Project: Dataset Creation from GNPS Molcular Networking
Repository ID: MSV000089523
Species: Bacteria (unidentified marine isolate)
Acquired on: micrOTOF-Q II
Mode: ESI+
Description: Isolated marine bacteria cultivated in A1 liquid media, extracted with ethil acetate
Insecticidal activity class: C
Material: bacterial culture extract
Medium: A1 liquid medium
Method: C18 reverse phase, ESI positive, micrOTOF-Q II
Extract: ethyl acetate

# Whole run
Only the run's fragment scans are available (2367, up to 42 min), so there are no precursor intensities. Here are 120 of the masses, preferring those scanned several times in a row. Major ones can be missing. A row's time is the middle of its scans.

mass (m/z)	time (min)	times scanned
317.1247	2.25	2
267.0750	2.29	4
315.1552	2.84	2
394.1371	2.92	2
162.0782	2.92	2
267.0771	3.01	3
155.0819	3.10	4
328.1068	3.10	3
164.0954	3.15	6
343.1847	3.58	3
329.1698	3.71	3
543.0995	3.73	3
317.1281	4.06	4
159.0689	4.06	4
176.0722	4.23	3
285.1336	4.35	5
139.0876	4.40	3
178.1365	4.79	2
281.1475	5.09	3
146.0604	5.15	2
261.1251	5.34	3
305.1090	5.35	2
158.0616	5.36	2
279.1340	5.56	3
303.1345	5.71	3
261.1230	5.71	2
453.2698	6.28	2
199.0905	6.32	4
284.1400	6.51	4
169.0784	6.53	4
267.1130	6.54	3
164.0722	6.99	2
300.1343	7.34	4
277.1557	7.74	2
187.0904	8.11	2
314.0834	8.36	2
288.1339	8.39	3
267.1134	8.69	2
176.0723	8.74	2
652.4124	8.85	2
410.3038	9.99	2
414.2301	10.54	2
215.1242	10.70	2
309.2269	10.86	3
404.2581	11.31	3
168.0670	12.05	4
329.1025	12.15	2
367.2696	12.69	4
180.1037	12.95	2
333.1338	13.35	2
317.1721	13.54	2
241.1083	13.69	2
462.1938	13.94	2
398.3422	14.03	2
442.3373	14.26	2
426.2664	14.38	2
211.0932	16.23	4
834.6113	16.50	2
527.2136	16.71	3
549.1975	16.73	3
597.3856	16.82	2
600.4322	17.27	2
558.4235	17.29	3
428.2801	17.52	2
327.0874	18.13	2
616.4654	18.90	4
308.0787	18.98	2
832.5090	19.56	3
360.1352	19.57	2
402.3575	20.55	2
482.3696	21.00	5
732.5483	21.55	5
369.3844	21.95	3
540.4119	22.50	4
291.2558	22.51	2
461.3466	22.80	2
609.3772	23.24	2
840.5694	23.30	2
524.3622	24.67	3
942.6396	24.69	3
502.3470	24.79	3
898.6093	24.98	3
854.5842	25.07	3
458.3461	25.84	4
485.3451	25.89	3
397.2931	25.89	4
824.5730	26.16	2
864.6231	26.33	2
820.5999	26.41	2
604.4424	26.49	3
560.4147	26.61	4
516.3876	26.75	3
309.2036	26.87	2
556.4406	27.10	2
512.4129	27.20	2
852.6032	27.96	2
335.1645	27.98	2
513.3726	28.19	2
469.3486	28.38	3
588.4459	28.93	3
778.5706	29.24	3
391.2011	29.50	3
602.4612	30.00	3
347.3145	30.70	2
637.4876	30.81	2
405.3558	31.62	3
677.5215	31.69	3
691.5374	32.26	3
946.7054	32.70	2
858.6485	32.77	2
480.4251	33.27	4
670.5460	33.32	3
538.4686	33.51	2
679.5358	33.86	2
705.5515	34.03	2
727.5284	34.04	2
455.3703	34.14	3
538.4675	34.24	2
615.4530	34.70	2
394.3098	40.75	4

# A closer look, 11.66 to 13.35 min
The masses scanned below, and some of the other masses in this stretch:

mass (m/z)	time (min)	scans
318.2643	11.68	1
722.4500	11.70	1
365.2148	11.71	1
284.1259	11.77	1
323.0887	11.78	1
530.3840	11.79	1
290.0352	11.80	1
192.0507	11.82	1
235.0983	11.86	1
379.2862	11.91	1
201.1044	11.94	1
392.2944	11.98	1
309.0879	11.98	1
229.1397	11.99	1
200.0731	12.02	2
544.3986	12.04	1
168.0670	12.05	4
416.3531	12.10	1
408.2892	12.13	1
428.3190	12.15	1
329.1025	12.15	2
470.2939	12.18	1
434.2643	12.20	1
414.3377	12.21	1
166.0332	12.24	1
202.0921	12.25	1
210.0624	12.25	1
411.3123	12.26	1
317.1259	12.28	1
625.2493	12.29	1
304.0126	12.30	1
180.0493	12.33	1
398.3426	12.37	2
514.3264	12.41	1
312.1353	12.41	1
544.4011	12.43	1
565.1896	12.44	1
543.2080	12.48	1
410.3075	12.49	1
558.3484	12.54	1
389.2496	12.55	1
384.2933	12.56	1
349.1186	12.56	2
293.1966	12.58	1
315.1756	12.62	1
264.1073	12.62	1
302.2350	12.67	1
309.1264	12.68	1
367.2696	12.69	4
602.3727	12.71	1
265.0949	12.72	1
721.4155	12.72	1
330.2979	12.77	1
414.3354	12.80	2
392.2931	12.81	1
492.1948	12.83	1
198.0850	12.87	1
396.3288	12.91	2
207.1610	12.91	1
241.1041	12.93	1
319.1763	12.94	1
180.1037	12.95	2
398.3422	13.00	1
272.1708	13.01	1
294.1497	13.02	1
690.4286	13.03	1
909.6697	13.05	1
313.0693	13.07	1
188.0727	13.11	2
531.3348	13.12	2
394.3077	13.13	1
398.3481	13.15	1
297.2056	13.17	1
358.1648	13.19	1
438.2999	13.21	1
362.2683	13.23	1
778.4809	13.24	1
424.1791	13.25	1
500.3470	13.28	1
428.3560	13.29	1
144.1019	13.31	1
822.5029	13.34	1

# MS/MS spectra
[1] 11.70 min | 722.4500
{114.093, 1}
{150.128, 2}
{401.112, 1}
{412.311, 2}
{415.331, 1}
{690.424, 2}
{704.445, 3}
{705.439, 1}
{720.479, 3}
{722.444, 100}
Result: Mass differences fit CH4O to 690.424. Small ions: 150.128 C10H16N+.

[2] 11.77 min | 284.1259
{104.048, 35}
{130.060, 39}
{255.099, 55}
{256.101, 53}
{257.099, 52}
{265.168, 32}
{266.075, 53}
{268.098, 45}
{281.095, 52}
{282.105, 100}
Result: Tentative formulas, best first: C12H18N3O5+ 0.31.

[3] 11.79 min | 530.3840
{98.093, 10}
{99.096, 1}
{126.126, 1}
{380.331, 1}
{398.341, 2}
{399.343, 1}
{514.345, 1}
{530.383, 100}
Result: Best ion formula, uncertain: C32H52NO5+.

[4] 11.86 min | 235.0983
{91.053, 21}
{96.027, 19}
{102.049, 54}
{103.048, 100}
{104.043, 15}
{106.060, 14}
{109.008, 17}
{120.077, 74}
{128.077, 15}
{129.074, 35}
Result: Not annotated.

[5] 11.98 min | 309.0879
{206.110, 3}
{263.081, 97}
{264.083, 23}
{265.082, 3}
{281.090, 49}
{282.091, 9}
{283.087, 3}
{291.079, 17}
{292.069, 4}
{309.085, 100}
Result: Mass differences fit CO to 281.090, CH2O2 to 263.081.

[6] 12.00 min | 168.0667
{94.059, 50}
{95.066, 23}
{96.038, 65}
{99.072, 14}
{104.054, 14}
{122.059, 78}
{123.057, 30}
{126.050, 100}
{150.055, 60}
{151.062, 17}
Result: Best ion formula, uncertain: C8H10NO3+. Some main peaks are unassigned, so the spectrum may be mixed.

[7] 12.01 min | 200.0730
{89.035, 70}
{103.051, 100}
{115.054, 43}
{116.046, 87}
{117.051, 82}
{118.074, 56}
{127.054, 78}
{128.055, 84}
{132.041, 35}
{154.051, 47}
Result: Unknown.

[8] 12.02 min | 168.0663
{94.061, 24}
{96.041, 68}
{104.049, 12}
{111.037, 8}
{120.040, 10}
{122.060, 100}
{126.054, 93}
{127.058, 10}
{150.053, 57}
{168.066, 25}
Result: Best ion formula, uncertain: C8H10NO3+. Confidence 0.53.
Peaks: 104.049: C7H6N+ (CH2O2 + H2O lost); 122.060: C7H8NO+ (CH2O2 lost); 126.054: C6H8NO2+ (C2H2O lost); 150.053: C8H8NO2+ (H2O lost); 168.066: precursor

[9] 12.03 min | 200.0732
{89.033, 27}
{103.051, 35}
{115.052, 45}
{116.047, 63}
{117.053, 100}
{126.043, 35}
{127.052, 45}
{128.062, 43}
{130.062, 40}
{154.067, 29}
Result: Mass differences fit CH2O2 to 154.067.

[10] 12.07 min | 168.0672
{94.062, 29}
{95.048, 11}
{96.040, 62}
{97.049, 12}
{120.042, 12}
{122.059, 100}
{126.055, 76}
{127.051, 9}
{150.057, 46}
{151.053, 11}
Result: Best ion formula, uncertain: C8H10NO3+. Confidence 0.53.
Peaks: 95.048: C6H7O+ (C2H3NO2 lost); 120.042: C7H6NO+ (CH4O2 lost); 122.059: C7H8NO+ (CH2O2 lost); 126.055: C6H8NO2+ (C2H2O lost)

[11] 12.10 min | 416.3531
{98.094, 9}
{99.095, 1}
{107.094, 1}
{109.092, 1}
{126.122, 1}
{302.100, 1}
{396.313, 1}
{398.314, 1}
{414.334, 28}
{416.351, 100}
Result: Likely formula C27H45NO2 ([M+H]+, ion C27H46NO2+).

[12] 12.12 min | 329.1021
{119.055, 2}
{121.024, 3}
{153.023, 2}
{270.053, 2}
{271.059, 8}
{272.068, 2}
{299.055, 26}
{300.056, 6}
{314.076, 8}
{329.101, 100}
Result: Likely formula C18H16O6 ([M+H]+, ion C18H17O6+). Confidence 0.96.
Structure candidates for C18H16O6 [M+H]+, most likely first: COc1cc(OC)c2c(=O)cc(-c3ccc(O)cc3)oc2c1OC (in silico), p=0.20; 2-(4-hydroxyphenyl)-6,7,8-trimethoxychromen-4-one, COc1cc2c(=O)cc(-c3ccc(O)cc3)oc2c(OC)c1OC, p=0.03; none of these, p=0.77
Peaks: 271.059: C15H11O5+ (C3H6O lost); 299.055: C16H11O6+ (C2H6 lost); 329.101: precursor

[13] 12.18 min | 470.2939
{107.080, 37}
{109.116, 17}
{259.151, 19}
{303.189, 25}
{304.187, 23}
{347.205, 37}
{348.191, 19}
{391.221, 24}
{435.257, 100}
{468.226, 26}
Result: Mass differences fit H2O + NH3 to 435.257.

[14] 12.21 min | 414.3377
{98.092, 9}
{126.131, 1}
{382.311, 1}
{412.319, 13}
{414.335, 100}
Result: The ion is C27H44NO2+.

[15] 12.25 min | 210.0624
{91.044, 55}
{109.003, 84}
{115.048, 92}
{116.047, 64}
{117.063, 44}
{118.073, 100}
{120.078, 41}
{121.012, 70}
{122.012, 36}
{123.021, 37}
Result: No confident match or formula.

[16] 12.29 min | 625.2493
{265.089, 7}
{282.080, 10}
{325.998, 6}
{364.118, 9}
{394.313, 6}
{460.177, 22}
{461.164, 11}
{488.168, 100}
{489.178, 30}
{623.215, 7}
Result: Best ion formula, uncertain: C36H37N2O8+. This scan alone may not settle the call. Confidence 0.67.
Structure candidates for C36H36N2O8 [M+H]+, most likely first: Cannabisin D, COc1cc(C2c3cc(O)c(OC)cc3C=C(C(=O)NCCc3ccc(O)cc3)C2C(=O)NCCc2ccc(O)cc2)ccc1O, p=0.07; COc1cc(C2c3cc(O)c(OC)cc3C(=CC(=O)NCCc3ccc(O)cc3)C2C(=O)NCCc2ccc(O)cc2)ccc1O, p=0.03; none of these, p=0.90
Peaks: 265.089: C10H17O8+; 364.118: C21H18NO5+; 460.177: C27H26NO6+; 488.168: C28H26NO7+; 489.178: C31H25N2O4+

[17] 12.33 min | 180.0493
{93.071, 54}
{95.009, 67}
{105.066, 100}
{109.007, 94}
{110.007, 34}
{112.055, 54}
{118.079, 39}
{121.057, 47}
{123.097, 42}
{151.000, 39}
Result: Best ion formula, uncertain: C9H10NOS+. This scan alone may not settle the call. Some main peaks are unassigned, so the spectrum may be mixed.

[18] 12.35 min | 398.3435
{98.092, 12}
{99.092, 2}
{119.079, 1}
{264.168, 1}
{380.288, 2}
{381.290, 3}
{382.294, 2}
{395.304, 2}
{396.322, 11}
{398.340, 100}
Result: Small ions: 99.092 C5H11N2+.

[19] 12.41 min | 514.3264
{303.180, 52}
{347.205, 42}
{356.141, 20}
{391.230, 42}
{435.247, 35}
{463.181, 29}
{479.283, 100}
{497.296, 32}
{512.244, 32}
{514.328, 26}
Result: Tentative formulas, best first: C29H44N3O5+ 0.20. Mass differences fit NH3 to 497.296, H2O + NH3 to 479.283.

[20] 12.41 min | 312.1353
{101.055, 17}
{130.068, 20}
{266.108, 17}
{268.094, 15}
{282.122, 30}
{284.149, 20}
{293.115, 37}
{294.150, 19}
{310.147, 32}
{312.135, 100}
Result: Mass differences fit CH2O to 282.122.

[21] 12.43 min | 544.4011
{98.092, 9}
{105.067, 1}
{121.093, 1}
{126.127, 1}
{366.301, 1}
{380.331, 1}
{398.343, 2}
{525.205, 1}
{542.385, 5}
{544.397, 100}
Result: Mass differences fit C6H10O4 to 398.343. Small ions: 126.127 C8H16N+.

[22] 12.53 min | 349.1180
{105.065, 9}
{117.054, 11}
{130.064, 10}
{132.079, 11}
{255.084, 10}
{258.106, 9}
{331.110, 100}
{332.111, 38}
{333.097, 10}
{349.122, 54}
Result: Tentative formulas, best first: C20H17N2O4+ 0.87. The first would be C20H16N2O4 as [M+H]+. Assuming C20H17N2O4+: assigned ions: 331.110 C20H15N2O3+, 132.079 C9H10N+, 130.064 C9H8N+, 117.054 C5H9O3+.

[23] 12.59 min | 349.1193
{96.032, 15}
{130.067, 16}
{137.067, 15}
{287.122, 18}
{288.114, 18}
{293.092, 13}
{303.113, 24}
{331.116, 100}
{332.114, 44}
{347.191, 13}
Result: Best ion formula, uncertain: C21H15F2N2O+. This scan alone may not settle the call. Some main peaks are unassigned, so the spectrum may be mixed.

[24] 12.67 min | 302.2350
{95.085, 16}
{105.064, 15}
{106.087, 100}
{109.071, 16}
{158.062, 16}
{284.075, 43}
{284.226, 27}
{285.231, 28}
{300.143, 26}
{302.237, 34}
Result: Best ion formula, uncertain: C16H32NO4+.

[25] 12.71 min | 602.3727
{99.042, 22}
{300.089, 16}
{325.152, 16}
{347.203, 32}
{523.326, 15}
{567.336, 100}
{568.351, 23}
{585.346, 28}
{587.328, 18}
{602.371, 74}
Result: Mass differences fit NH3 to 585.346, H2O + NH3 to 567.336.

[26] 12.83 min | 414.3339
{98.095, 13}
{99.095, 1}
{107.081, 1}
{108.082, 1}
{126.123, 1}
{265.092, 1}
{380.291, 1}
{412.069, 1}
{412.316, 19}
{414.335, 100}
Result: Likely formula C27H43NO2 ([M+H]+, ion C27H44NO2+).

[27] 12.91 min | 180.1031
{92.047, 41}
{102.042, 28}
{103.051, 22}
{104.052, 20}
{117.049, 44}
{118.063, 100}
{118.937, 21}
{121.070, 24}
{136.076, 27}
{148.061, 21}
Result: Best ion formula, uncertain: C10H14NO2+. Some main peaks are unassigned, so the spectrum may be mixed.

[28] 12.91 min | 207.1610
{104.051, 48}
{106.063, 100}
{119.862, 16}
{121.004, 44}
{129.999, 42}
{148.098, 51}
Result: Tentative formulas, best first: C11H19N4+ 0.26.

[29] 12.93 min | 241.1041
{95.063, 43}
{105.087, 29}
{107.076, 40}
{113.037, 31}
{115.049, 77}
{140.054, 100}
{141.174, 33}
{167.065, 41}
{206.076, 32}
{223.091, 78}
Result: Mass differences fit H2O to 223.091.

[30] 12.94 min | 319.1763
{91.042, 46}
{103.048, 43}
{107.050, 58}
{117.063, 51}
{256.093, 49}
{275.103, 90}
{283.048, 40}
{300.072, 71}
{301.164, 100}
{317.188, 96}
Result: Mass differences fit H2O to 301.164. Small ions: 117.063 C4H9N2O2+.

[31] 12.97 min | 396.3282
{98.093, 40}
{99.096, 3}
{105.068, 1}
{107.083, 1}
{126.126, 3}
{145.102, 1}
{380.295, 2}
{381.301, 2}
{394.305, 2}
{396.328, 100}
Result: The ion is C27H42NO+.

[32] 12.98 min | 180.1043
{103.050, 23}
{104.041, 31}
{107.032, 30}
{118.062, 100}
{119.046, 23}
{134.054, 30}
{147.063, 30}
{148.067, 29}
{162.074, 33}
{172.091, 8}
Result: Best ion formula, uncertain: C10H14NO2+. This scan alone may not settle the call. Some main peaks are unassigned, so the spectrum may be mixed.

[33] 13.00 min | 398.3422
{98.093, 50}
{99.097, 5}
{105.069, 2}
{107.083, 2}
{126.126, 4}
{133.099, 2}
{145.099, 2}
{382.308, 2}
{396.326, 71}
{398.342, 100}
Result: The ion is C27H44NO+.

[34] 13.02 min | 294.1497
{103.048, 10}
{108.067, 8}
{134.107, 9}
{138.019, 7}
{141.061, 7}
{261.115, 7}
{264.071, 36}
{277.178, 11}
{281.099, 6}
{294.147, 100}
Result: Small ions: 103.048 C3H7N2O2+.

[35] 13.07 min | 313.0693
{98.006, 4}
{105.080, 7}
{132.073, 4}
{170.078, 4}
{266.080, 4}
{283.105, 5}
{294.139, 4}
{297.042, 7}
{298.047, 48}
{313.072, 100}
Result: Best ion formula, uncertain: C17H13O6+. Confidence 0.86.

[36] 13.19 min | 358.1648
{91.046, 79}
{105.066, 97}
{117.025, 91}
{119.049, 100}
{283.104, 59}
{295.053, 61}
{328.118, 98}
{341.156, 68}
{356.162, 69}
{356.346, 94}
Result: Best ion formula, uncertain: C20H24NO5+. Some main peaks are unassigned, so the spectrum may be mixed.

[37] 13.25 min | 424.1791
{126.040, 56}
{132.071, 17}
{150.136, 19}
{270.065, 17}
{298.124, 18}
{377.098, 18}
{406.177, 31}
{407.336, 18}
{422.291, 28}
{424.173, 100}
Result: No annotation.

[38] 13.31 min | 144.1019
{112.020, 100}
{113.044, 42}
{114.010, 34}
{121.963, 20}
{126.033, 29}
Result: Best ion formula, uncertain: C7H14NO2+. Some main peaks are unassigned, so the spectrum may be mixed.

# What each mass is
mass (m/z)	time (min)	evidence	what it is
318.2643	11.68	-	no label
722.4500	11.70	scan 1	no label
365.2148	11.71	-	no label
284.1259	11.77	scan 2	no label
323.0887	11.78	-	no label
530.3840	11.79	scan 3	tentatively C32H52NO5+
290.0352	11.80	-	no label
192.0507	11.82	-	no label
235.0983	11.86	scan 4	no label
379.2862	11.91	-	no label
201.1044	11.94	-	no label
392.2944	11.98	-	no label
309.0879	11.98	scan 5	no label
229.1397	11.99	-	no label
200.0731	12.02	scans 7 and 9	no label
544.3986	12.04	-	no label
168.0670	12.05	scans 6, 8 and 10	tentatively C8H10NO3+ (the spectrum may be mixed)
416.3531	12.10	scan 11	probably C27H45NO2 [M+H]+
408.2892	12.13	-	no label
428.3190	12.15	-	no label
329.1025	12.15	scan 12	probably C18H16O6 [M+H]+
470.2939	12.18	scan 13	no label
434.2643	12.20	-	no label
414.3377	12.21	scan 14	probably C27H44NO2+
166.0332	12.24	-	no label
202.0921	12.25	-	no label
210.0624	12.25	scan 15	no label
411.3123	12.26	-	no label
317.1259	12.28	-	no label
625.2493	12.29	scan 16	tentatively C36H37N2O8+
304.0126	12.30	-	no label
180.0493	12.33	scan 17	tentatively C9H10NOS+ (the spectrum may be mixed)
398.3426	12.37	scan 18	no label
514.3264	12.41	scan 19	no label
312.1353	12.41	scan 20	no label
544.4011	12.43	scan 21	no label
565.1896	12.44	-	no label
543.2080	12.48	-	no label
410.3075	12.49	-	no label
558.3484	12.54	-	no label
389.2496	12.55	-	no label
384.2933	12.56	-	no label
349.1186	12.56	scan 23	tentatively C21H15F2N2O+ (the spectrum may be mixed)
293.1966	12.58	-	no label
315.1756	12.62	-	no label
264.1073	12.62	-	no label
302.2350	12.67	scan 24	tentatively C16H32NO4+
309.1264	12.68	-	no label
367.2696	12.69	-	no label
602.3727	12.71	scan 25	no label
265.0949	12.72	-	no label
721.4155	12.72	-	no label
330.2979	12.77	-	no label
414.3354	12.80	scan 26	probably C27H43NO2 [M+H]+
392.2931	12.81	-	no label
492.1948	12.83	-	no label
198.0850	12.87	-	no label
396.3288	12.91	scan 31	probably C27H42NO+
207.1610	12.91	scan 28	no label
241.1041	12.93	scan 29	no label
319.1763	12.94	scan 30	no label
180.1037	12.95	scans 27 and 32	tentatively C10H14NO2+ (the spectrum may be mixed)
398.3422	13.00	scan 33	probably C27H44NO+
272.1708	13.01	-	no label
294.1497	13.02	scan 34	no label
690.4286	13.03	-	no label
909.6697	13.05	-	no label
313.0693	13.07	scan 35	tentatively C17H13O6+
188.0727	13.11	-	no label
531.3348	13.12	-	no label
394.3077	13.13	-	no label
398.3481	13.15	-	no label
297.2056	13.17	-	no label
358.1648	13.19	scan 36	tentatively C20H24NO5+ (the spectrum may be mixed)
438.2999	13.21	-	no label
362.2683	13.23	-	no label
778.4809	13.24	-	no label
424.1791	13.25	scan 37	no label
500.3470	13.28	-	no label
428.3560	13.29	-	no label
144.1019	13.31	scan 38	tentatively C7H14NO2+ (the spectrum may be mixed)
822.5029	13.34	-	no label